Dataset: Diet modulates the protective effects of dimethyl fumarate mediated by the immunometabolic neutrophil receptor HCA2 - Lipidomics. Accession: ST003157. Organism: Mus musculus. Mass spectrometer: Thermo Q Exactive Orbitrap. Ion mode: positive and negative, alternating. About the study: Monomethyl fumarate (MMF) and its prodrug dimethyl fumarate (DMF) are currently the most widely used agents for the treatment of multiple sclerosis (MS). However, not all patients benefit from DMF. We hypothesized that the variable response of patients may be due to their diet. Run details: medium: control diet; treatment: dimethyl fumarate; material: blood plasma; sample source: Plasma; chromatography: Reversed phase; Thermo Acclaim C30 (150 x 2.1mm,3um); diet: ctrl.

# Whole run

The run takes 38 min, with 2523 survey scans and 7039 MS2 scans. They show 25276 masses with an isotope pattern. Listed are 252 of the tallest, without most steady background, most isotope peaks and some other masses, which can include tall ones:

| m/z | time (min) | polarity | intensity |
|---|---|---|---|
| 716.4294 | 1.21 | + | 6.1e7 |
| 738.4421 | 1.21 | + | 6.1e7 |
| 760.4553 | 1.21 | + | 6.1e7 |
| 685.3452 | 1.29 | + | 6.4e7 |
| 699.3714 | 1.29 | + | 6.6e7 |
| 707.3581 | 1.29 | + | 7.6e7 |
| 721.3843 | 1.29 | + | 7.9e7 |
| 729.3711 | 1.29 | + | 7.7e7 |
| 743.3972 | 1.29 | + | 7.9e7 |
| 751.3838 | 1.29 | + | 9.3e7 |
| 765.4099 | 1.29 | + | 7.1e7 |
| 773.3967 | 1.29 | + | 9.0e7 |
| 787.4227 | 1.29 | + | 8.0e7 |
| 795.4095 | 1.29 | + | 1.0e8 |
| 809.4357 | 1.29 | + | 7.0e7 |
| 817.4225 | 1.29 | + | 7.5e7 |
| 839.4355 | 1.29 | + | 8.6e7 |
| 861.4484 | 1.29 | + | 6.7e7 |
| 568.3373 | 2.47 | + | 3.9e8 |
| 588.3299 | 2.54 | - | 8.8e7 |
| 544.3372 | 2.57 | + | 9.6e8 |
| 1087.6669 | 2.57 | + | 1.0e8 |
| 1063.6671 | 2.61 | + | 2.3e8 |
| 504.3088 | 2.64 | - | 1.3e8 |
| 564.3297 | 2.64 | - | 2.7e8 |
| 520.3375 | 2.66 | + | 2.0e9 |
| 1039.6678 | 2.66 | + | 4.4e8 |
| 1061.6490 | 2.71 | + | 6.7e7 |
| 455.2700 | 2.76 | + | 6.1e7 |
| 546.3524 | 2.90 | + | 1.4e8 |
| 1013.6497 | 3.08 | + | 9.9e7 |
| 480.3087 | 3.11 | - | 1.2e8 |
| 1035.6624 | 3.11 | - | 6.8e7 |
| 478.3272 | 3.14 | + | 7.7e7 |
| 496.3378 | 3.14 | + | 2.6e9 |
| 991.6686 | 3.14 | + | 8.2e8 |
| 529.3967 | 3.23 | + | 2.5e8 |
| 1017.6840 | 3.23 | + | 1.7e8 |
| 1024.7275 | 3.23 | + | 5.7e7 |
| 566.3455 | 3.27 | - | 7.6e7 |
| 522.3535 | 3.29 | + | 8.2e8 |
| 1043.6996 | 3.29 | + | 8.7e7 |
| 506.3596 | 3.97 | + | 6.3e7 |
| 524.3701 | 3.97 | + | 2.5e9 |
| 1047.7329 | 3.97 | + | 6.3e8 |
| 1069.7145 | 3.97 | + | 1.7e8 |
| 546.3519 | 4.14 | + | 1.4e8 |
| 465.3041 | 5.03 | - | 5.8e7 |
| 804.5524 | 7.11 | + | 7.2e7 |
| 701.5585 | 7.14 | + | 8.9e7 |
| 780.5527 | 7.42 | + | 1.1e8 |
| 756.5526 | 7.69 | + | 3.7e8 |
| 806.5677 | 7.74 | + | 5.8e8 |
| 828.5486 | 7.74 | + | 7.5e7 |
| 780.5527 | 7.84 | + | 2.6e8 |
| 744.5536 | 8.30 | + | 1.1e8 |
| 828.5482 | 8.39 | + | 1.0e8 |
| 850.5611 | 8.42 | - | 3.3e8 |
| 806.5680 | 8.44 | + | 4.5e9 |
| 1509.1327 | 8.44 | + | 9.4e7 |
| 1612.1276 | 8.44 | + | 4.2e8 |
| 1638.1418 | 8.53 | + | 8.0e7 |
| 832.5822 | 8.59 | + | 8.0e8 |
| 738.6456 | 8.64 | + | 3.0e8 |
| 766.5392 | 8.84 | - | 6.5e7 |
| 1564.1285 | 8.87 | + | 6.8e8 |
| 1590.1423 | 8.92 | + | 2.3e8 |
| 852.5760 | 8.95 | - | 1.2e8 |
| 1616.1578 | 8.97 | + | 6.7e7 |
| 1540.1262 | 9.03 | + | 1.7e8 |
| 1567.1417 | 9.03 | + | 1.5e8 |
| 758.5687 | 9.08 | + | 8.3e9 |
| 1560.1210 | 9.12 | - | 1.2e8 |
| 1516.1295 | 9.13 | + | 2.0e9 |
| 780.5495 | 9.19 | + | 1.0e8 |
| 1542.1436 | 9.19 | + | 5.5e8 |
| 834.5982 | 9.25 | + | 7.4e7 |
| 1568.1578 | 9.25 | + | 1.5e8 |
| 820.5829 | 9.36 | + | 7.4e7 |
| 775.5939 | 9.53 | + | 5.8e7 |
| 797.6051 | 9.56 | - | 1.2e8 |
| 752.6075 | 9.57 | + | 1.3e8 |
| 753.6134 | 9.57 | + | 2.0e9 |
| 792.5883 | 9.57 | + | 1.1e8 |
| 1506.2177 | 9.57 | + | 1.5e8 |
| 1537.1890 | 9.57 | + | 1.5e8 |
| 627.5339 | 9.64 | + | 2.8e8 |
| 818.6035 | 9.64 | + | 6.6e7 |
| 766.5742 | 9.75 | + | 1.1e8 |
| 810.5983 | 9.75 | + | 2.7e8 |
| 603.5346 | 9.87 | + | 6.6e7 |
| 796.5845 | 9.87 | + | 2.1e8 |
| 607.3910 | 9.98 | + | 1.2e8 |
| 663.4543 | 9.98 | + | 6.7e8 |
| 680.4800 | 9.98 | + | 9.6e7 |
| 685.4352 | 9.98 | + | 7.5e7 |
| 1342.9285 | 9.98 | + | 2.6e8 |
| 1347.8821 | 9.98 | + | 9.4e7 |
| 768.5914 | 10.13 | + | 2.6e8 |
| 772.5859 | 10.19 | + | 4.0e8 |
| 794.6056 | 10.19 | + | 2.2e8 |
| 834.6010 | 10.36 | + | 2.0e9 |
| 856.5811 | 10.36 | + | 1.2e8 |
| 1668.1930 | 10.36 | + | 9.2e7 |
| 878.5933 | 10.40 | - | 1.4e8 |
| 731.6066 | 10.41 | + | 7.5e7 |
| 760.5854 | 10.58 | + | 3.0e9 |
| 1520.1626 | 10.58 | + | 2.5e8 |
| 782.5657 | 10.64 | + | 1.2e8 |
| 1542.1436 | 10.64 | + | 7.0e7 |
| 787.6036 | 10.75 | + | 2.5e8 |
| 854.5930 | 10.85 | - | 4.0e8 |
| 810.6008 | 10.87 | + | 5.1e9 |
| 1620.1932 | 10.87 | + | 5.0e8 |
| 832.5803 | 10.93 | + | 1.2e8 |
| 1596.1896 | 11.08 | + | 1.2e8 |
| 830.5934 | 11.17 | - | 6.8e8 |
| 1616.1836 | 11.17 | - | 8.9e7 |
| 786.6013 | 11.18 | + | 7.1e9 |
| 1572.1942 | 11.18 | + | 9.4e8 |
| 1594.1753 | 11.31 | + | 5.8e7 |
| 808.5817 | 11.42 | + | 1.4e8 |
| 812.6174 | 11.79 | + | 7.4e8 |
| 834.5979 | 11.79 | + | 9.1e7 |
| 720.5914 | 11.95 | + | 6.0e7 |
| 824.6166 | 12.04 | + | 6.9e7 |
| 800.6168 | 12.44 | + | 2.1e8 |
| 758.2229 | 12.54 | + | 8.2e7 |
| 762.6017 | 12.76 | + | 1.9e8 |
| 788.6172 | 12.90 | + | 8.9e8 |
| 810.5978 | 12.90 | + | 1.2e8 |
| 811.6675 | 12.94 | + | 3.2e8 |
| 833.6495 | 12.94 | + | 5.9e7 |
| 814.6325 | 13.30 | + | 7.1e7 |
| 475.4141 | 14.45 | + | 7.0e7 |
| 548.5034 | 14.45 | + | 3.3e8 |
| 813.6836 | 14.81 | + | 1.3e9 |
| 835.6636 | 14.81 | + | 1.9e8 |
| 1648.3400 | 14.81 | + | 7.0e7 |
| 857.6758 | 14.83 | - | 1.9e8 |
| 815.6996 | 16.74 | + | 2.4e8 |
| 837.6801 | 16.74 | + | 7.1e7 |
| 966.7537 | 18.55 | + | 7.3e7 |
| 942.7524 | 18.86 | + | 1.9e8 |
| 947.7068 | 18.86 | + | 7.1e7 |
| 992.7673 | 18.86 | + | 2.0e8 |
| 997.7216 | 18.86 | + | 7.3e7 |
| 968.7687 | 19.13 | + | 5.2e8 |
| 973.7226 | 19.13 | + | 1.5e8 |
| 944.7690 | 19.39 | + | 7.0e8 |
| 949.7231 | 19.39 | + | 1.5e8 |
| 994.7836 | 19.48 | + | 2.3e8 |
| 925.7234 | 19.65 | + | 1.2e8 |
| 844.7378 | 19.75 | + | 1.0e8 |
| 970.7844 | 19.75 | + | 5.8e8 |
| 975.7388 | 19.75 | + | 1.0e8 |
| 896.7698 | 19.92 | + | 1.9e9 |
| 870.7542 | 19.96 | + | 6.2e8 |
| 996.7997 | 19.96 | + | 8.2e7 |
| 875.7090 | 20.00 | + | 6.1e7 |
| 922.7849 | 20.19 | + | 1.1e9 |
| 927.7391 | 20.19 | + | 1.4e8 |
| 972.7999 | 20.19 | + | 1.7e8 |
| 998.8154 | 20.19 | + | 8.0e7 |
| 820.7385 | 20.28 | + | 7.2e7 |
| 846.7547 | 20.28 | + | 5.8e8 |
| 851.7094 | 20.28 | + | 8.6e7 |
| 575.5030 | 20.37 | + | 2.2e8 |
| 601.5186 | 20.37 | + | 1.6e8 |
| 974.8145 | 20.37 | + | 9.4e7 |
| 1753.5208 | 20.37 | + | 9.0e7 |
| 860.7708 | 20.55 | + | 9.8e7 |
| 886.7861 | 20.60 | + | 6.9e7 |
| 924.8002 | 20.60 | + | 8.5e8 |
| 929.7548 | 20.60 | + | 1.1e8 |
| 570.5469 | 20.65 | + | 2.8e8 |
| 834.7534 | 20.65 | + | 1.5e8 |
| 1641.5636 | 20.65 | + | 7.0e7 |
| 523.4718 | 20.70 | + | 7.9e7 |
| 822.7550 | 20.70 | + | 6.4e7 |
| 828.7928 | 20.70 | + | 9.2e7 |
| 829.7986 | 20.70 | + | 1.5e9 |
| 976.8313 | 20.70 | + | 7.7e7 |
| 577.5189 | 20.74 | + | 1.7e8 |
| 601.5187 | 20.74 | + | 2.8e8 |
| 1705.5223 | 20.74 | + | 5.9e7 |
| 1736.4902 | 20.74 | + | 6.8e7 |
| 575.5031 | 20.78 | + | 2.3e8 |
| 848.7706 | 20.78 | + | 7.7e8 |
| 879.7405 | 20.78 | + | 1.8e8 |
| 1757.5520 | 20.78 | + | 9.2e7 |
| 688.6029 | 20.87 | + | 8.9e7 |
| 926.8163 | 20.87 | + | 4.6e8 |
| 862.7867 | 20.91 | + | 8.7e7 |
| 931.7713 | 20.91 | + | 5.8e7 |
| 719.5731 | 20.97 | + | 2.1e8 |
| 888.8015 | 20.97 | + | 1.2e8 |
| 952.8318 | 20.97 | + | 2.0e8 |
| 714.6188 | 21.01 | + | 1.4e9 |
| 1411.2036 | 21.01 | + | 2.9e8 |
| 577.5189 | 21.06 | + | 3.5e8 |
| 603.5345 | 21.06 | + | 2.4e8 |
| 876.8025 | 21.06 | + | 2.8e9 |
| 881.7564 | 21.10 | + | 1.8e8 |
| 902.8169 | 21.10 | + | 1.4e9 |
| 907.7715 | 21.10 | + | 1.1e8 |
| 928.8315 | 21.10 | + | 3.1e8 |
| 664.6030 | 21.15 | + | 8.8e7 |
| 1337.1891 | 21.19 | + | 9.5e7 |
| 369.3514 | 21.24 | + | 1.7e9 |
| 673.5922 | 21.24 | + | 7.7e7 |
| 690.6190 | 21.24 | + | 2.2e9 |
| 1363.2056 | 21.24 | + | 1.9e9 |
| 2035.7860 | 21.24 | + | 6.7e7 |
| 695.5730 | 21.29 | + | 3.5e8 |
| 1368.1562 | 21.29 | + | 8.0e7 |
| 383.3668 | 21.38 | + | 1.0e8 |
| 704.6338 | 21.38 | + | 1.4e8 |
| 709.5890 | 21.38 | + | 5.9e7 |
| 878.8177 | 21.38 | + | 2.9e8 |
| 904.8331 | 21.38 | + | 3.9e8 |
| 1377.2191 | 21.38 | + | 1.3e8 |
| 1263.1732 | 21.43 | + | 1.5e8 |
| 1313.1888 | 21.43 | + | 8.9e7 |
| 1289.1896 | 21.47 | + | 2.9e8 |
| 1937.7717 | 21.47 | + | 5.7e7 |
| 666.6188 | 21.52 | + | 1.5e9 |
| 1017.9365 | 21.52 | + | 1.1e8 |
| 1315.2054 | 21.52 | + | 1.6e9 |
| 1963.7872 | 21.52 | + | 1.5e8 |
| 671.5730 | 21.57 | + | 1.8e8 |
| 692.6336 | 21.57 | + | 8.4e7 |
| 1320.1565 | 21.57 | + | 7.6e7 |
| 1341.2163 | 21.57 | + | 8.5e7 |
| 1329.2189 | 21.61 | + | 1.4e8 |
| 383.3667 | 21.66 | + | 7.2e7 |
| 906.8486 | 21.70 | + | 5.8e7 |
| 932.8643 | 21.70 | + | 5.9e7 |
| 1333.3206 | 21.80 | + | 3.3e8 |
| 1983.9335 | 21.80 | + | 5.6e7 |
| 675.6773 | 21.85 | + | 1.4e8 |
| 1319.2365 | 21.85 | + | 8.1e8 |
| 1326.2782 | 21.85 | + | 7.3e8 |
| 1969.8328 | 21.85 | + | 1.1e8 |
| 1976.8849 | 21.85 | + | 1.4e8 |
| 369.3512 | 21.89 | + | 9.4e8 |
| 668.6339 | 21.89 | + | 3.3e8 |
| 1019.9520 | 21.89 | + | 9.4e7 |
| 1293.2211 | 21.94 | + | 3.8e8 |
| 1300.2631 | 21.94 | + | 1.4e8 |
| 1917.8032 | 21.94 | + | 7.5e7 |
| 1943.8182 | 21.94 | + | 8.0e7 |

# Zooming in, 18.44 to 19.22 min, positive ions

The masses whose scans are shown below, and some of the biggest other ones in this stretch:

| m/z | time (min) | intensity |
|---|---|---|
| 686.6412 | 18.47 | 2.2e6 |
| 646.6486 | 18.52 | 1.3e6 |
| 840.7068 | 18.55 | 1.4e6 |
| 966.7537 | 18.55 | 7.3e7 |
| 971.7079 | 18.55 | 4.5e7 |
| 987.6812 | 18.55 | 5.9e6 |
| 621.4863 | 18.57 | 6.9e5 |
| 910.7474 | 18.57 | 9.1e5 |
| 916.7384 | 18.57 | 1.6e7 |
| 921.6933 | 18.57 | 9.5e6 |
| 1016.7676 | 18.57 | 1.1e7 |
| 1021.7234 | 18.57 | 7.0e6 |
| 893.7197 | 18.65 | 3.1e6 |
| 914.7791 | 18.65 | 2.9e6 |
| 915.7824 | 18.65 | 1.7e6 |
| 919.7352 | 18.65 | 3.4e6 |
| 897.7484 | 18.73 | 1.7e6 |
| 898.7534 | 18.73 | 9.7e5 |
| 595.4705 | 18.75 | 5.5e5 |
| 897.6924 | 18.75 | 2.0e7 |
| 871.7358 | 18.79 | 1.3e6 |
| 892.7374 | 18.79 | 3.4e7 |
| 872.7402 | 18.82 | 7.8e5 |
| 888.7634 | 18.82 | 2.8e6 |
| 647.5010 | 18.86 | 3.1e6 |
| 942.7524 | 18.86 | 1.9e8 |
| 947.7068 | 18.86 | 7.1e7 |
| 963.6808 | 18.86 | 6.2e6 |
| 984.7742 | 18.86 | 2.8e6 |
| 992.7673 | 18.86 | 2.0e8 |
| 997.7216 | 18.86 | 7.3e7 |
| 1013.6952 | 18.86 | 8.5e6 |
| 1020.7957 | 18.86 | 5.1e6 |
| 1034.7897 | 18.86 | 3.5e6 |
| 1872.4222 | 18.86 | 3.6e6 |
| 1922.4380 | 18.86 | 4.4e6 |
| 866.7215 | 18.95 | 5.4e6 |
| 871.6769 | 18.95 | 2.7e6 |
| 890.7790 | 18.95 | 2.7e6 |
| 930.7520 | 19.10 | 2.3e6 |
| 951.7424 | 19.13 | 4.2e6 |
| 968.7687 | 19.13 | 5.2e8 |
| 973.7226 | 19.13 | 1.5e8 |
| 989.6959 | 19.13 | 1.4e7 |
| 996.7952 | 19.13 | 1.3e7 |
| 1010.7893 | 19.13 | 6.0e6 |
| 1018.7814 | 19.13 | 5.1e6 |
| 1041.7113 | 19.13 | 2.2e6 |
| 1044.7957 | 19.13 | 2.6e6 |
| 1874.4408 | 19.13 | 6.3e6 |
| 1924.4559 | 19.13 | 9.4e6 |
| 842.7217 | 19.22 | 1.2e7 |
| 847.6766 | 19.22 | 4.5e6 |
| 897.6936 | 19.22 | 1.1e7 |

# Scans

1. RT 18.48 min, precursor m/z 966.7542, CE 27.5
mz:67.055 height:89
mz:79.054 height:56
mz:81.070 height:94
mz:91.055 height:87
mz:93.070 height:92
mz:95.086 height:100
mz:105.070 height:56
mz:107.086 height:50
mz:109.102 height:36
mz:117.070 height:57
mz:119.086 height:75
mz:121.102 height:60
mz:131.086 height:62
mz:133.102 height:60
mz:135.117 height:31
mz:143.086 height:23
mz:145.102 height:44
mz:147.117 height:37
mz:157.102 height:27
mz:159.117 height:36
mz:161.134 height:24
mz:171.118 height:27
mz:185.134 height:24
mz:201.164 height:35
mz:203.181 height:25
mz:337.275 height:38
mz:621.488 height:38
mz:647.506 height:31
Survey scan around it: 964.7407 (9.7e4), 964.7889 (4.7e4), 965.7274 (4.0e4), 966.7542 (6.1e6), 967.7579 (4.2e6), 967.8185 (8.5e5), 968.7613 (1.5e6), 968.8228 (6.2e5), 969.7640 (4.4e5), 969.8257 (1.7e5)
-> [M+NH4]+ of TG 60:13, C63H96O6 (rule-based lipid annotation).
Fragment ions: 647.506 C43H67O4+; 621.488 C41H65O4+; 337.275 C21H37O3+; 203.181 C15H23+; 201.164 C15H21+; 185.134 C14H17+; 171.118 C13H15+; 161.134 C12H17+; 159.117 C12H15+; 157.102 C12H13+; 147.117 C11H15+; 145.102 C11H13+; 143.086 C11H11+; 135.117 C10H15+; 133.102 C10H13+; 131.086 C10H11+; 121.102 C9H13+; 119.086 C9H11+; 117.070 C9H9+; 109.102 C8H13+; 107.086 C8H11+; 105.070 C8H9+; 95.086 C7H11+; 93.070 C7H9+; 91.055 C7H7+; 81.070 C6H9+; 79.054 C6H7+; 67.055 C5H7+

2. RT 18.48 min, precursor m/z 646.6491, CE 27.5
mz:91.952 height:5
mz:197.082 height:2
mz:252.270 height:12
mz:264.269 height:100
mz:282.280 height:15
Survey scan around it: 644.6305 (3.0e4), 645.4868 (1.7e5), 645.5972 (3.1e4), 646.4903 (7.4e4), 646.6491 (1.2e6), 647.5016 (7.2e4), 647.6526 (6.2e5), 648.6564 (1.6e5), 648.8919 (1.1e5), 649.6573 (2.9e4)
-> Lipid: Cer 18:1;O2/25:0 (C43H85NO3, [M+H-H2O]+). Double-bond positions are not determined.
Fragment ions: 282.280 C18H36NO+; 264.269 C18H34N+; 252.270 C17H34N+

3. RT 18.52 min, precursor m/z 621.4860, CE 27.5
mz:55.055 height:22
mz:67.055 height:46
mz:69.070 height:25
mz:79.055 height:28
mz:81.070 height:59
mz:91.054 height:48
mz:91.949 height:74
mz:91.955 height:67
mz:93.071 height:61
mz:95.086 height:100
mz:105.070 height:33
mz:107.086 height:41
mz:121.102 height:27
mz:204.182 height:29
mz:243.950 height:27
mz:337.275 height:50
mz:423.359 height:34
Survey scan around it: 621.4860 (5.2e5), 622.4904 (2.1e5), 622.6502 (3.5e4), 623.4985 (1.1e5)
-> Elutes with scan 1, which has this ion among its fragments, so it may be a piece broken off in the ion source. Going by this scan only: Low-mass fragments fit 121.102 C9H13+, 107.086 C8H11+, 105.070 C8H9+, 95.086 C7H11+, 93.071 C7H9+, 91.054 C7H7+, 81.070 C6H9+, 79.055 C6H7+, 69.070 C5H9+, 67.055 C5H7+, 55.055 C4H7+. Commonly read as 91.054 (benzyl or tropylium), though other structures fit.

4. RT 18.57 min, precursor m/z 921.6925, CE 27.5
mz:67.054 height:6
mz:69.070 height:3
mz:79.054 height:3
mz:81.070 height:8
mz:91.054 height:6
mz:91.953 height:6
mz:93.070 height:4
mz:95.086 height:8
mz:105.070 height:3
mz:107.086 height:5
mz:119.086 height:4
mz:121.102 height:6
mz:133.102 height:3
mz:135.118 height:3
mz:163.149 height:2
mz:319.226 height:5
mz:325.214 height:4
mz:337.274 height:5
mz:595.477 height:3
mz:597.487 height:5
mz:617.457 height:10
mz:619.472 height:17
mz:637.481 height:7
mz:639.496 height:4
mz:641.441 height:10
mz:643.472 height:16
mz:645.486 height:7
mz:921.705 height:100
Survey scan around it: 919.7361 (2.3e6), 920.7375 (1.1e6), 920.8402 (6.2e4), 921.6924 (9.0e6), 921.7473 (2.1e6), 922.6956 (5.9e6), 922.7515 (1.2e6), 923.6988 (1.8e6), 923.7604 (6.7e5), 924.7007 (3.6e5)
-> Tentative composition C59H94NaO6+.
Fragment ions: 921.705 C59H94NaO6+ precursor; 595.477 C39H63O4+; 325.214 C20H30NaO2+; 163.149 C12H19+; 135.118 C10H15+; 133.102 C10H13+; 121.102 C9H13+; 119.086 C9H11+; 107.086 C8H11+; 105.070 C8H9+; 95.086 C7H11+; 93.070 C7H9+; 91.054 C7H7+; 81.070 C6H9+; 79.054 C6H7+; 69.070 C5H9+; 67.054 C5H7+

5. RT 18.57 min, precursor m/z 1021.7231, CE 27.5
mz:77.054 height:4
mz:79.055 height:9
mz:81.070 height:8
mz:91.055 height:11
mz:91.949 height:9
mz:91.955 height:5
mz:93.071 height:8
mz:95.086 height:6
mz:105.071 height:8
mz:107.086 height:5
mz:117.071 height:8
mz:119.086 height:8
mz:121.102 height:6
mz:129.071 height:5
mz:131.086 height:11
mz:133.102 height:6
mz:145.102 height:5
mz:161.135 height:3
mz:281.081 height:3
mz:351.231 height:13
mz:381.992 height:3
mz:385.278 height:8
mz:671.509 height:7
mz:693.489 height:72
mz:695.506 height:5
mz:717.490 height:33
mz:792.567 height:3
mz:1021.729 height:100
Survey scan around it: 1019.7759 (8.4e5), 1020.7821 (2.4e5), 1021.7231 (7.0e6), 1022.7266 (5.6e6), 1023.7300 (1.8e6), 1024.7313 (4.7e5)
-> Tentative composition C67H98NaO6+.
Fragment ions: 1021.729 C67H98NaO6+ precursor; 671.509 C45H67O4+; 385.278 C25H37O3+; 351.231 C22H32NaO2+; 145.102 C11H13+; 133.102 C10H13+; 131.086 C10H11+; 129.071 C10H9+; 121.102 C9H13+; 119.086 C9H11+; 117.071 C9H9+; 107.086 C8H11+; 105.071 C8H9+; 95.086 C7H11+; 93.071 C7H9+; 91.055 C7H7+; 81.070 C6H9+; 79.055 C6H7+

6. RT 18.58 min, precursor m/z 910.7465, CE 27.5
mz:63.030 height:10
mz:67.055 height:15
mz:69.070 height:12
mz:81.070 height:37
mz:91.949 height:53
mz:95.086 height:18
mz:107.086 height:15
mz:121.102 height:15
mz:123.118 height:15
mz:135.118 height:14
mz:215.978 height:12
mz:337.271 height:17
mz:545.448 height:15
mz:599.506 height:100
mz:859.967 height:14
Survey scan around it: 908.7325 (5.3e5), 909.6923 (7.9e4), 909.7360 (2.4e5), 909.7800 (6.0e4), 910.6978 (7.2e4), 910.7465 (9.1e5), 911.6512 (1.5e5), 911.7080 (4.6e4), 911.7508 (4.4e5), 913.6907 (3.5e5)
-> Composition C55H101NNaO7+; not identified further. Another ion of the same compound would help confirm this. Estimated probability 0.96.
Fragment ions: 545.448 C34H59NO4+•; 337.271 C19H38NaO3+; 135.118 C10H15+; 123.118 C9H15+; 121.102 C9H13+; 107.086 C8H11+; 95.086 C7H11+; 81.070 C6H9+; 69.070 C5H9+; 67.055 C5H7+

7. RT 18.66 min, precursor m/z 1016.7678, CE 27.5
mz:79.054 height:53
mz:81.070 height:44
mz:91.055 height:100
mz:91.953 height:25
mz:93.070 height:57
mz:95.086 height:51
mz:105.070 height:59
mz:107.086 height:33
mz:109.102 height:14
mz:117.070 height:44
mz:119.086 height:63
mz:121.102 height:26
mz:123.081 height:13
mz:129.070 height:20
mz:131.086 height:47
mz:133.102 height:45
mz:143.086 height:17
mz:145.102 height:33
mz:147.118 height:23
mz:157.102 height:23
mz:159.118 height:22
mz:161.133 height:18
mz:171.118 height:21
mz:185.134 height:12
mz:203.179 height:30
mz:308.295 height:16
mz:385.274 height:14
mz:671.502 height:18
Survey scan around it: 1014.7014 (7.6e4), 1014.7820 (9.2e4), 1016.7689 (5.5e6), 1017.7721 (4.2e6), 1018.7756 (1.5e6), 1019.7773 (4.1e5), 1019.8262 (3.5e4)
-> Likely formula C67H98O6 ([M+NH4]+, ion C67H102NO6+). Estimated probability 0.97. Likely class: Glycerolipids.
Fragment ions: 671.502 C45H67O4+; 385.274 C25H37O3+; 308.295 C20H38NO+; 203.179 C15H23+; 185.134 C14H17+; 171.118 C13H15+; 161.133 C12H17+; 159.118 C12H15+; 157.102 C12H13+; 147.118 C11H15+; 145.102 C11H13+; 143.086 C11H11+; 133.102 C10H13+; 131.086 C10H11+; 129.070 C10H9+; 123.081 C8H11O+; 121.102 C9H13+; 119.086 C9H11+; 117.070 C9H9+; 109.102 C8H13+; 107.086 C8H11+; 105.070 C8H9+; 95.086 C7H11+; 93.070 C7H9+; 91.055 C7H7+; 81.070 C6H9+; 79.054 C6H7+

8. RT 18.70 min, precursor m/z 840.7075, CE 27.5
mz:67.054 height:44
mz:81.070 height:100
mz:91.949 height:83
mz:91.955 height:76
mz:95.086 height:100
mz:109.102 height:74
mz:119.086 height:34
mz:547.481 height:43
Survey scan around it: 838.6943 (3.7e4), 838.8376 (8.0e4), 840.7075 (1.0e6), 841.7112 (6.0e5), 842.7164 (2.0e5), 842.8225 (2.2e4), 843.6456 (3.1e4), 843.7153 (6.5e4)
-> Composition C53H94NO6+; not identified further. This scan alone may not settle the call. Estimated probability 0.97.
Fragment ions: 119.086 C9H11+; 109.102 C8H13+; 95.086 C7H11+; 81.070 C6H9+; 67.054 C5H7+

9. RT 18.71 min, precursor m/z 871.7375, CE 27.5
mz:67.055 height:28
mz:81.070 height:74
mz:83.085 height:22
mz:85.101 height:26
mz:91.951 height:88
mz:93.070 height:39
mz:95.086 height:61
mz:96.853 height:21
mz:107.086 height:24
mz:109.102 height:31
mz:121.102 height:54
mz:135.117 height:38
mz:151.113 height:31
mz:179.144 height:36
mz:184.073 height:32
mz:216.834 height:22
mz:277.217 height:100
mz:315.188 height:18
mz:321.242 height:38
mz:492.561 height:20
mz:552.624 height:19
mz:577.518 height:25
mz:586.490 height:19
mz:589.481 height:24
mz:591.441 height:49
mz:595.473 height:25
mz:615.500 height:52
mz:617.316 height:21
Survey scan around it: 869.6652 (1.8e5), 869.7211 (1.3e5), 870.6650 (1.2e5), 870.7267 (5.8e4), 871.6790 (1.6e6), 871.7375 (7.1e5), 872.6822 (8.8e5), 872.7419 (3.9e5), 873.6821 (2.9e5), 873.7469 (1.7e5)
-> Low-mass fragments fit 151.113 C10H15O+, 135.117 C10H15+, 121.102 C9H13+, 109.102 C8H13+, 107.086 C8H11+, 95.086 C7H11+, 93.070 C7H9+, 85.101 C6H13+, 83.085 C6H11+, 81.070 C6H9+, 67.055 C5H7+. The spectrum may be mixed.

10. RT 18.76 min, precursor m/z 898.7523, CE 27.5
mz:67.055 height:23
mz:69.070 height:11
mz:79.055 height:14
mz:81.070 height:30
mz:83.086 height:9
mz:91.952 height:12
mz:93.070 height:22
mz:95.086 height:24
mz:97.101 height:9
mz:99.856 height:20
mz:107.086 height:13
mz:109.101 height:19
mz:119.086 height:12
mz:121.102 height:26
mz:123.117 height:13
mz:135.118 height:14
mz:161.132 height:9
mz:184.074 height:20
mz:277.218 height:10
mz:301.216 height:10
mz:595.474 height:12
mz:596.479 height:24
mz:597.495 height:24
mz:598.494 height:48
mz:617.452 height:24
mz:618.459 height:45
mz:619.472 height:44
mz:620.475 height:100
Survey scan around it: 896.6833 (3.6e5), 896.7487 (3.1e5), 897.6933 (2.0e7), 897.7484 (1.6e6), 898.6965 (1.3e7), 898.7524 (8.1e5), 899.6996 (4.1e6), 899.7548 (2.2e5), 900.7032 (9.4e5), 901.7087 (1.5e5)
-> Composition C55H102NaO7+; not identified further. What was isolated is the M+1 isotope of that ion. Estimated probability 0.96. The spectrum may be mixed.

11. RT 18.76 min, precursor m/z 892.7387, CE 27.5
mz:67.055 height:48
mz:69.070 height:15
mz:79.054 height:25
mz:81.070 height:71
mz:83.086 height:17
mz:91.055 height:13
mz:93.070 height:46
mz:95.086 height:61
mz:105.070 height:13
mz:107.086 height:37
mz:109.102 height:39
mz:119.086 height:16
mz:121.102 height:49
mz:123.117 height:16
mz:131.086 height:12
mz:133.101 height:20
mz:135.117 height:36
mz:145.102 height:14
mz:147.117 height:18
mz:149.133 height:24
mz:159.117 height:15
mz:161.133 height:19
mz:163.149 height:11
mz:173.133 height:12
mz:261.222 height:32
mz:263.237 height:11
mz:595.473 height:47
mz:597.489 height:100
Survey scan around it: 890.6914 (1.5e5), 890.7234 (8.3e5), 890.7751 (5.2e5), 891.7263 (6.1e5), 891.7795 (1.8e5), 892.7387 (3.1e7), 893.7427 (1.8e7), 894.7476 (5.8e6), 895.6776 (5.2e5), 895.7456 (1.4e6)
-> [M+NH4]+ of TG 54:8, C57H94O6 (rule-based lipid annotation).
Fragment ions: 597.489 C39H65O4+; 595.473 C39H63O4+; 263.237 C18H31O+; 261.222 C18H29O+; 173.133 C13H17+; 163.149 C12H19+; 161.133 C12H17+; 159.117 C12H15+; 149.133 C11H17+; 147.117 C11H15+; 145.102 C11H13+; 135.117 C10H15+; 133.101 C10H13+; 131.086 C10H11+; 123.117 C9H15+; 121.102 C9H13+; 119.086 C9H11+; 109.102 C8H13+; 107.086 C8H11+; 105.070 C8H9+; 95.086 C7H11+; 93.070 C7H9+; 91.055 C7H7+; 83.086 C6H11+; 81.070 C6H9+; 79.054 C6H7+; 69.070 C5H9+; 67.055 C5H7+

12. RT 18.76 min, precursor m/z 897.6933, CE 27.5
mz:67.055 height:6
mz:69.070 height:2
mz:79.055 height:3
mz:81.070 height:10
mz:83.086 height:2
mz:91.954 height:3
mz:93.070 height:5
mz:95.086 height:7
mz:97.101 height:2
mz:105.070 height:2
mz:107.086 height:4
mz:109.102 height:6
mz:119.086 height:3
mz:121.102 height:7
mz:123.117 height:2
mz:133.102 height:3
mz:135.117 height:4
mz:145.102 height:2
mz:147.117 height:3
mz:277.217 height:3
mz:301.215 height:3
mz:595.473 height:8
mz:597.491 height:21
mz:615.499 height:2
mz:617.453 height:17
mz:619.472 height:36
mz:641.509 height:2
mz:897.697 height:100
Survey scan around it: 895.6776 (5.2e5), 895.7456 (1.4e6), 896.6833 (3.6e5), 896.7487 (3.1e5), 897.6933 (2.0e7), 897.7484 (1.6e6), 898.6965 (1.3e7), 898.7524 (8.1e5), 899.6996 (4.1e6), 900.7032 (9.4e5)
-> Appears at about the same time as scan 11, and together they fit one molecule, C57H94O6, as [M+NH4]+ there and [M+Na]+ here. The ion is then C57H94NaO6+.
Fragment ions: 897.697 C57H94NaO6+ precursor; 617.453 C39H62NaO4+; 301.215 C18H30NaO2+; 277.217 C18H29O2+; 147.117 C11H15+; 145.102 C11H13+; 135.117 C10H15+; 133.102 C10H13+; 123.117 C9H15+; 121.102 C9H13+; 119.086 C9H11+; 109.102 C8H13+; 107.086 C8H11+; 105.070 C8H9+; 97.101 C7H13+; 95.086 C7H11+; 93.070 C7H9+; 83.086 C6H11+; 81.070 C6H9+; 79.055 C6H7+; 69.070 C5H9+; 67.055 C5H7+

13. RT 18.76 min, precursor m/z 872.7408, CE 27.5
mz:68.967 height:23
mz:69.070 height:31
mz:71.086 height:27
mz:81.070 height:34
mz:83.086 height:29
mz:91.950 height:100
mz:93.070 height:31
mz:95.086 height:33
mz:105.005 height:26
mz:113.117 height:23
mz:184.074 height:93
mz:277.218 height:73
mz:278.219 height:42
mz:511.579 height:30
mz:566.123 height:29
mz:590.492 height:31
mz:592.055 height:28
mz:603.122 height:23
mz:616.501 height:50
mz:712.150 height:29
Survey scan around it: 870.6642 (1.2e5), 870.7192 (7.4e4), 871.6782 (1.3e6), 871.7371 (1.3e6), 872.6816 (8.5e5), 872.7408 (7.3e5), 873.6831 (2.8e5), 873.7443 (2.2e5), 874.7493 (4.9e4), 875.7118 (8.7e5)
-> Low-mass fragments fit 95.086 C7H11+, 93.070 C7H9+, 83.086 C6H11+, 81.070 C6H9+, 71.086 C5H11+, 69.070 C5H9+. The spectrum may be mixed.

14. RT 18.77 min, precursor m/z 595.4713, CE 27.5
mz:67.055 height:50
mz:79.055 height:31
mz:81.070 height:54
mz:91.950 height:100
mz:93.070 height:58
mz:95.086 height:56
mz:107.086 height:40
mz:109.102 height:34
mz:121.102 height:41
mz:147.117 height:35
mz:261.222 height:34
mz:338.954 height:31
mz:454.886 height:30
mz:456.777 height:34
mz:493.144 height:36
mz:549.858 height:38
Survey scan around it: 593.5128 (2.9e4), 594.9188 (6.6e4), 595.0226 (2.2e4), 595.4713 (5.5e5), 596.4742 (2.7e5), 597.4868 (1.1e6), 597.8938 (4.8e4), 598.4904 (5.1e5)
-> Composition C39H63O4+; not identified further. This scan alone may not settle the call. Estimated probability 0.98.
Fragment ions: 261.222 C18H29O+; 147.117 C11H15+; 121.102 C9H13+; 109.102 C8H13+; 107.086 C8H11+; 95.086 C7H11+; 93.070 C7H9+; 81.070 C6H9+; 79.055 C6H7+; 67.055 C5H7+

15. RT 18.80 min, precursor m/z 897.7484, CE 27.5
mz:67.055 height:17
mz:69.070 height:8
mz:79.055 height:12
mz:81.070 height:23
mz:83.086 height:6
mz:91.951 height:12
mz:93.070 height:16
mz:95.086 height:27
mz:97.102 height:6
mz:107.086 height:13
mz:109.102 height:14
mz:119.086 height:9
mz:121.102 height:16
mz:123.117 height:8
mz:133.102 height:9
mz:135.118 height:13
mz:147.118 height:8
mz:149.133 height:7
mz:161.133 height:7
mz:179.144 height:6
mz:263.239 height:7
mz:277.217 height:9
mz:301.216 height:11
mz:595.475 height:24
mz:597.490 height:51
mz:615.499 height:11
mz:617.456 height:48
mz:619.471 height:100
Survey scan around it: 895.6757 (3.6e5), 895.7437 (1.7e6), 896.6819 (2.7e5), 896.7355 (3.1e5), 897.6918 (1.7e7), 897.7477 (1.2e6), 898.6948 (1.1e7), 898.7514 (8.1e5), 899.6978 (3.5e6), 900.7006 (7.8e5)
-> Composition C55H102NaO7+; not identified further. Estimated probability 0.92. The spectrum may be mixed.
Fragment ions: 597.490 C37H66NaO4+; 595.475 C37H64NaO4+; 277.217 C18H29O2+; 263.239 C18H31O+; 179.144 C12H19O+; 161.133 C12H17+; 149.133 C11H17+; 147.118 C11H15+; 135.118 C10H15+; 133.102 C10H13+; 123.117 C9H15+; 121.102 C9H13+; 119.086 C9H11+; 109.102 C8H13+; 107.086 C8H11+; 97.102 C7H13+; 95.086 C7H11+; 93.070 C7H9+; 83.086 C6H11+; 81.070 C6H9+; 79.055 C6H7+; 69.070 C5H9+; 67.055 C5H7+

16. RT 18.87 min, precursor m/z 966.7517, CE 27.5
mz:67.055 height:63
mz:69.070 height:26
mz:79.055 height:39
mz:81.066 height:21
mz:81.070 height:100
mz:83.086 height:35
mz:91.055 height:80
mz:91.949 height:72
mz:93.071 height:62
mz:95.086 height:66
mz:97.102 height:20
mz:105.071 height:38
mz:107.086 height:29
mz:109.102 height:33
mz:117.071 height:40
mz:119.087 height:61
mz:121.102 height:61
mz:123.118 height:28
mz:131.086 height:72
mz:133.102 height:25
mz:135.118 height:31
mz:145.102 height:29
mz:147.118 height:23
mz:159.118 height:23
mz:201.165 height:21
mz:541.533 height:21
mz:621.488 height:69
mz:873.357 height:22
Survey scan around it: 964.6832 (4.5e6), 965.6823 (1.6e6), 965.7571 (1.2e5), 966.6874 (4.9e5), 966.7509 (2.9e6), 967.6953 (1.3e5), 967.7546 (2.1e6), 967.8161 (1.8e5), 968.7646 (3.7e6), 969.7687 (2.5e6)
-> Likely formula C63H96O6 ([M+NH4]+, ion C63H100NO6+). Estimated probability 0.93. Likely class: Glycerolipids.
Fragment ions: 621.488 C41H65O4+; 541.533 C38H69O+; 201.165 C15H21+; 159.118 C12H15+; 147.118 C11H15+; 145.102 C11H13+; 135.118 C10H15+; 133.102 C10H13+; 131.086 C10H11+; 123.118 C9H15+; 121.102 C9H13+; 119.087 C9H11+; 117.071 C9H9+; 109.102 C8H13+; 107.086 C8H11+; 105.071 C8H9+; 97.102 C7H13+; 95.086 C7H11+; 93.071 C7H9+; 91.055 C7H7+; 83.086 C6H11+; 81.070 C6H9+; 79.055 C6H7+; 69.070 C5H9+; 67.055 C5H7+

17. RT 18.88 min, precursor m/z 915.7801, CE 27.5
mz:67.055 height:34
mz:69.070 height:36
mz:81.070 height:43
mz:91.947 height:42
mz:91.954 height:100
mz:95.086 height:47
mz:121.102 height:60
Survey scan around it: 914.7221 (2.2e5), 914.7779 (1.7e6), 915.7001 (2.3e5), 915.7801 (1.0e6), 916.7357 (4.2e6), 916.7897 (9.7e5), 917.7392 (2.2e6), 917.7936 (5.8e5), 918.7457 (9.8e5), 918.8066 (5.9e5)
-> Tentative composition C57H104NO7+. What was isolated is the M+1 isotope of that ion. Estimated probability 0.57.

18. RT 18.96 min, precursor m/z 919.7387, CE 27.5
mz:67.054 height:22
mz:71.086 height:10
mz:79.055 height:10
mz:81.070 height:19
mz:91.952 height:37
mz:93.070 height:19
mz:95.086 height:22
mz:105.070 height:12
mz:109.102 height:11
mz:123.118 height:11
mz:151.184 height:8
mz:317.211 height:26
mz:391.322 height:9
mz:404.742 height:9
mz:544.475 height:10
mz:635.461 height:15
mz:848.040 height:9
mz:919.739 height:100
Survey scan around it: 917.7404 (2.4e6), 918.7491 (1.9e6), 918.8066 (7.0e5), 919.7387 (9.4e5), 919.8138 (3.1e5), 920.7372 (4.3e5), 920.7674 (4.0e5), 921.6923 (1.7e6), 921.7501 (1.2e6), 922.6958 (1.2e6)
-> Low-mass fragments fit 123.118 C9H15+, 109.102 C8H13+, 105.070 C8H9+, 95.086 C7H11+, 93.070 C7H9+, 81.070 C6H9+, 79.055 C6H7+, 71.086 C5H11+, 67.054 C5H7+.

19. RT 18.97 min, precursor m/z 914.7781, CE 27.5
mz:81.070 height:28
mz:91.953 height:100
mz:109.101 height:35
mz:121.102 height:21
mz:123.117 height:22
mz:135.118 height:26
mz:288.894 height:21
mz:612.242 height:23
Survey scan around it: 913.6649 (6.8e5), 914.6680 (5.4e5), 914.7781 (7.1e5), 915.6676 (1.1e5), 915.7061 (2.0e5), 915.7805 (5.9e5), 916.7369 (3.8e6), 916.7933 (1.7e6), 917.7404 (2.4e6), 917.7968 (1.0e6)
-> Tentative composition C57H104NO7+. Some main peaks are unassigned, so the spectrum may be mixed.

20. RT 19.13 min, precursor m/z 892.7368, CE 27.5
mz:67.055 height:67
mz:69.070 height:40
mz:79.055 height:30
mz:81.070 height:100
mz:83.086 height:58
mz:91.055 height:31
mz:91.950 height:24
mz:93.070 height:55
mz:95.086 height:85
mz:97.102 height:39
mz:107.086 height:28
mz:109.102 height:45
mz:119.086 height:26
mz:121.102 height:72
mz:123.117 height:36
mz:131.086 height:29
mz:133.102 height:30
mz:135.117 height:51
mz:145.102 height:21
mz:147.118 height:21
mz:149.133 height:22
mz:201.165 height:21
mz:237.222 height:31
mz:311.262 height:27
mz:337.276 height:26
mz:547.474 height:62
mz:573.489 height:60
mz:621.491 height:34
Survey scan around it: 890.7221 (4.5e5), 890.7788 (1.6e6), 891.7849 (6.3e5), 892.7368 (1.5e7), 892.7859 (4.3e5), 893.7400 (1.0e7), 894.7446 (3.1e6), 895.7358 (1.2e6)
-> Composition C57H98NO6+; not identified further. Estimated probability 1.00.
Fragment ions: 621.491 C41H65O4+; 573.489 C37H65O4+; 547.474 C35H63O4+; 337.276 C21H37O3+; 311.262 C22H33N+•; 237.222 C16H29O+; 201.165 C15H21+; 149.133 C11H17+; 147.118 C11H15+; 145.102 C11H13+; 135.117 C10H15+; 133.102 C10H13+; 131.086 C10H11+; 123.117 C9H15+; 121.102 C9H13+; 119.086 C9H11+; 109.102 C8H13+; 107.086 C8H11+; 97.102 C7H13+; 95.086 C7H11+; 93.070 C7H9+; 91.055 C7H7+; 83.086 C6H11+; 81.070 C6H9+; 79.055 C6H7+; 69.070 C5H9+; 67.055 C5H7+

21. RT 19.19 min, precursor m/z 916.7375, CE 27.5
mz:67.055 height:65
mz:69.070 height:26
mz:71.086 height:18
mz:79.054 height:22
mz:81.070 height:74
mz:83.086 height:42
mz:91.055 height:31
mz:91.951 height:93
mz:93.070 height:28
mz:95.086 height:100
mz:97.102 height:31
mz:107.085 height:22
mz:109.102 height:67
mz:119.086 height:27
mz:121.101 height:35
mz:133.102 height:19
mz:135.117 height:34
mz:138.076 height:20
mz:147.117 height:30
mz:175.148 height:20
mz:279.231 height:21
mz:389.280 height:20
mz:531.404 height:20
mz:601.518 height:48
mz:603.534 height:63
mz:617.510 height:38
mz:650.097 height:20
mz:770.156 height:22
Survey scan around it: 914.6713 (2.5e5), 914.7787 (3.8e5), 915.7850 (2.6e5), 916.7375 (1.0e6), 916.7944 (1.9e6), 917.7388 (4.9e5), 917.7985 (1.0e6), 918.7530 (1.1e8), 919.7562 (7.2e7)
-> Tentative composition C59H98NO6+. The spectrum may be mixed.
Fragment ions: 603.534 C39H71O4+; 601.518 C39H69O4+; 531.404 C33H55O5+; 175.148 C13H19+; 147.117 C11H15+; 135.117 C10H15+; 133.102 C10H13+; 121.101 C9H13+; 119.086 C9H11+; 109.102 C8H13+; 107.085 C8H11+; 97.102 C7H13+; 95.086 C7H11+; 93.070 C7H9+; 91.055 C7H7+; 83.086 C6H11+; 81.070 C6H9+; 79.054 C6H7+; 71.086 C5H11+; 69.070 C5H9+; 67.055 C5H7+

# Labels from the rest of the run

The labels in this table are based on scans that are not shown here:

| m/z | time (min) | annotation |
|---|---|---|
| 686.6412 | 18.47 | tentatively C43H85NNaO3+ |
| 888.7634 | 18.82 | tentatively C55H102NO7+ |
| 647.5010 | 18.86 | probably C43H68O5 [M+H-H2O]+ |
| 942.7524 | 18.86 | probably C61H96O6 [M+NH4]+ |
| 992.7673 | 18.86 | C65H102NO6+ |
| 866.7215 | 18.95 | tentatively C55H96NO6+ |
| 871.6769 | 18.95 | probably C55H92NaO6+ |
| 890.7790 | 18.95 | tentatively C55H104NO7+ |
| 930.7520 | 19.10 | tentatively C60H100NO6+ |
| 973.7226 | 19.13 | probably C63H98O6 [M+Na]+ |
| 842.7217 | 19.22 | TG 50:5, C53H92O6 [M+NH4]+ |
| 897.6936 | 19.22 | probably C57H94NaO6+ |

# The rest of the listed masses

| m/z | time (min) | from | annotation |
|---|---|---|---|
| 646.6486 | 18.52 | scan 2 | Cer 18:1;O2/25:0, C43H85NO3 [M+H-H2O]+ |
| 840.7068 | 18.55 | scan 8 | probably C53H94NO6+ |
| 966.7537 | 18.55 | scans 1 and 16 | TG 60:13, C63H96O6 [M+NH4]+ |
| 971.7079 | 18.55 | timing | probably [M+Na]+ of the molecule that gives 966.7537 (TG 60:13) |
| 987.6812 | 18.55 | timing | probably [M+K]+ of the molecule that gives 966.7537 (TG 60:13) |
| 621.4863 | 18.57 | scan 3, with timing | probably an in-source fragment of the molecule that gives 966.7537 (TG 60:13) |
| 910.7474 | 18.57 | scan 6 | probably C55H101NNaO7+ |
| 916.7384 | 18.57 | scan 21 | tentatively C59H98NO6+ (the spectrum may be mixed) |
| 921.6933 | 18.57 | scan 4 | tentatively C59H94NaO6+ |
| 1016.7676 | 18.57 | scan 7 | probably C67H98O6 [M+NH4]+ |
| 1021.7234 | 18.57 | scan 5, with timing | probably [M+Na]+ of the molecule that gives 1016.7676 (C67H98O6) |
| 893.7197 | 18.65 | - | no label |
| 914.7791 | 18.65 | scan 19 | tentatively C57H104NO7+ (the spectrum may be mixed) |
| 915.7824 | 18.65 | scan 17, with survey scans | probably an isotope peak of 914.7791 |
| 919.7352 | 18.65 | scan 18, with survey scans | probably an isotope peak of 916.7384 |
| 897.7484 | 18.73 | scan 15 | C55H102NaO7+ (the spectrum may be mixed) |
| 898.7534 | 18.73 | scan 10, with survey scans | probably an isotope peak of 897.7484 |
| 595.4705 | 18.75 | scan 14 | probably C39H63O4+ |
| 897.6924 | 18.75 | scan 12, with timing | probably [M+Na]+ of the molecule that gives 892.7374 (TG 54:8) |
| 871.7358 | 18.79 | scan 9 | no label |
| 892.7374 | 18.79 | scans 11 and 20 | TG 54:8, C57H94O6 [M+NH4]+ |
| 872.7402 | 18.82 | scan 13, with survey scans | probably an isotope peak of 871.7358 |
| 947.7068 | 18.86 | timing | probably [M+Na]+ of the molecule that gives 942.7524 (C61H96O6) |
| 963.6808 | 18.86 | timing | probably [M+K]+ of the molecule that gives 942.7524 (C61H96O6) |
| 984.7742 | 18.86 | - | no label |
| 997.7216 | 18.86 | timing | probably [M+Na]+ of the molecule that gives 992.7673 (C65H98O6) |
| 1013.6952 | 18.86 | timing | probably [M+K]+ of the molecule that gives 992.7673 (C65H98O6) |
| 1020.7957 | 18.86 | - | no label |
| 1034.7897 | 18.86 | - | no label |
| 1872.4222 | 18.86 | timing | probably [2M+Na]+ of the molecule that gives 942.7524 (C61H96O6) |
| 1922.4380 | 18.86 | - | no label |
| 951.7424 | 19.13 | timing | probably [M+H]+ of the molecule that gives 973.7226 (C63H98O6) |
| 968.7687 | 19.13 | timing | probably [M+NH4]+ of the molecule that gives 973.7226 (C63H98O6) |
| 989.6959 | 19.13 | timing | probably [M+K]+ of the molecule that gives 973.7226 (C63H98O6) |
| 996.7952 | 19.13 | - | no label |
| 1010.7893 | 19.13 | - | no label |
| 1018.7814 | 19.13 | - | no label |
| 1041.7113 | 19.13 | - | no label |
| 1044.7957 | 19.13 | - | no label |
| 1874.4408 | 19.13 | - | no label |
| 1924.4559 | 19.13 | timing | probably [2M+Na]+ of the molecule that gives 973.7226 (C63H98O6) |
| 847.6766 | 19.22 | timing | probably [M+Na]+ of the molecule that gives 842.7217 (TG 50:5) |

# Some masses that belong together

- At 18.55 min, 4 masses probably come from one molecule, TG 60:13 (C63H96O6): 966.7537 [M+NH4]+, 971.7079 [M+Na]+, 987.6812 [M+K]+ and 621.4863 fragment.
- At 18.57 min, 2 masses probably come from one molecule, C67H98O6: 1016.7676 [M+NH4]+ and 1021.7234 [M+Na]+.
- At 18.79 min, 2 masses probably come from one molecule, TG 54:8 (C57H94O6): 892.7374 [M+NH4]+ and 897.6924 [M+Na]+.
- At 18.86 min, 4 masses probably come from one molecule, C61H96O6: 942.7524 [M+NH4]+, 947.7068 [M+Na]+, 963.6808 [M+K]+ and 1872.4222 [2M+Na]+.
- At 18.86 min, 3 masses probably come from one molecule, C65H98O6: 992.7673 [M+NH4]+, 997.7216 [M+Na]+ and 1013.6952 [M+K]+.
- At 19.13 min, 5 masses probably come from one molecule, C63H98O6: 973.7226 [M+Na]+, 951.7424 [M+H]+, 968.7687 [M+NH4]+, 989.6959 [M+K]+ and 1924.4559 [2M+Na]+.
- At 19.22 min, 2 masses probably come from one molecule, TG 50:5 (C53H92O6): 842.7217 [M+NH4]+ and 847.6766 [M+Na]+.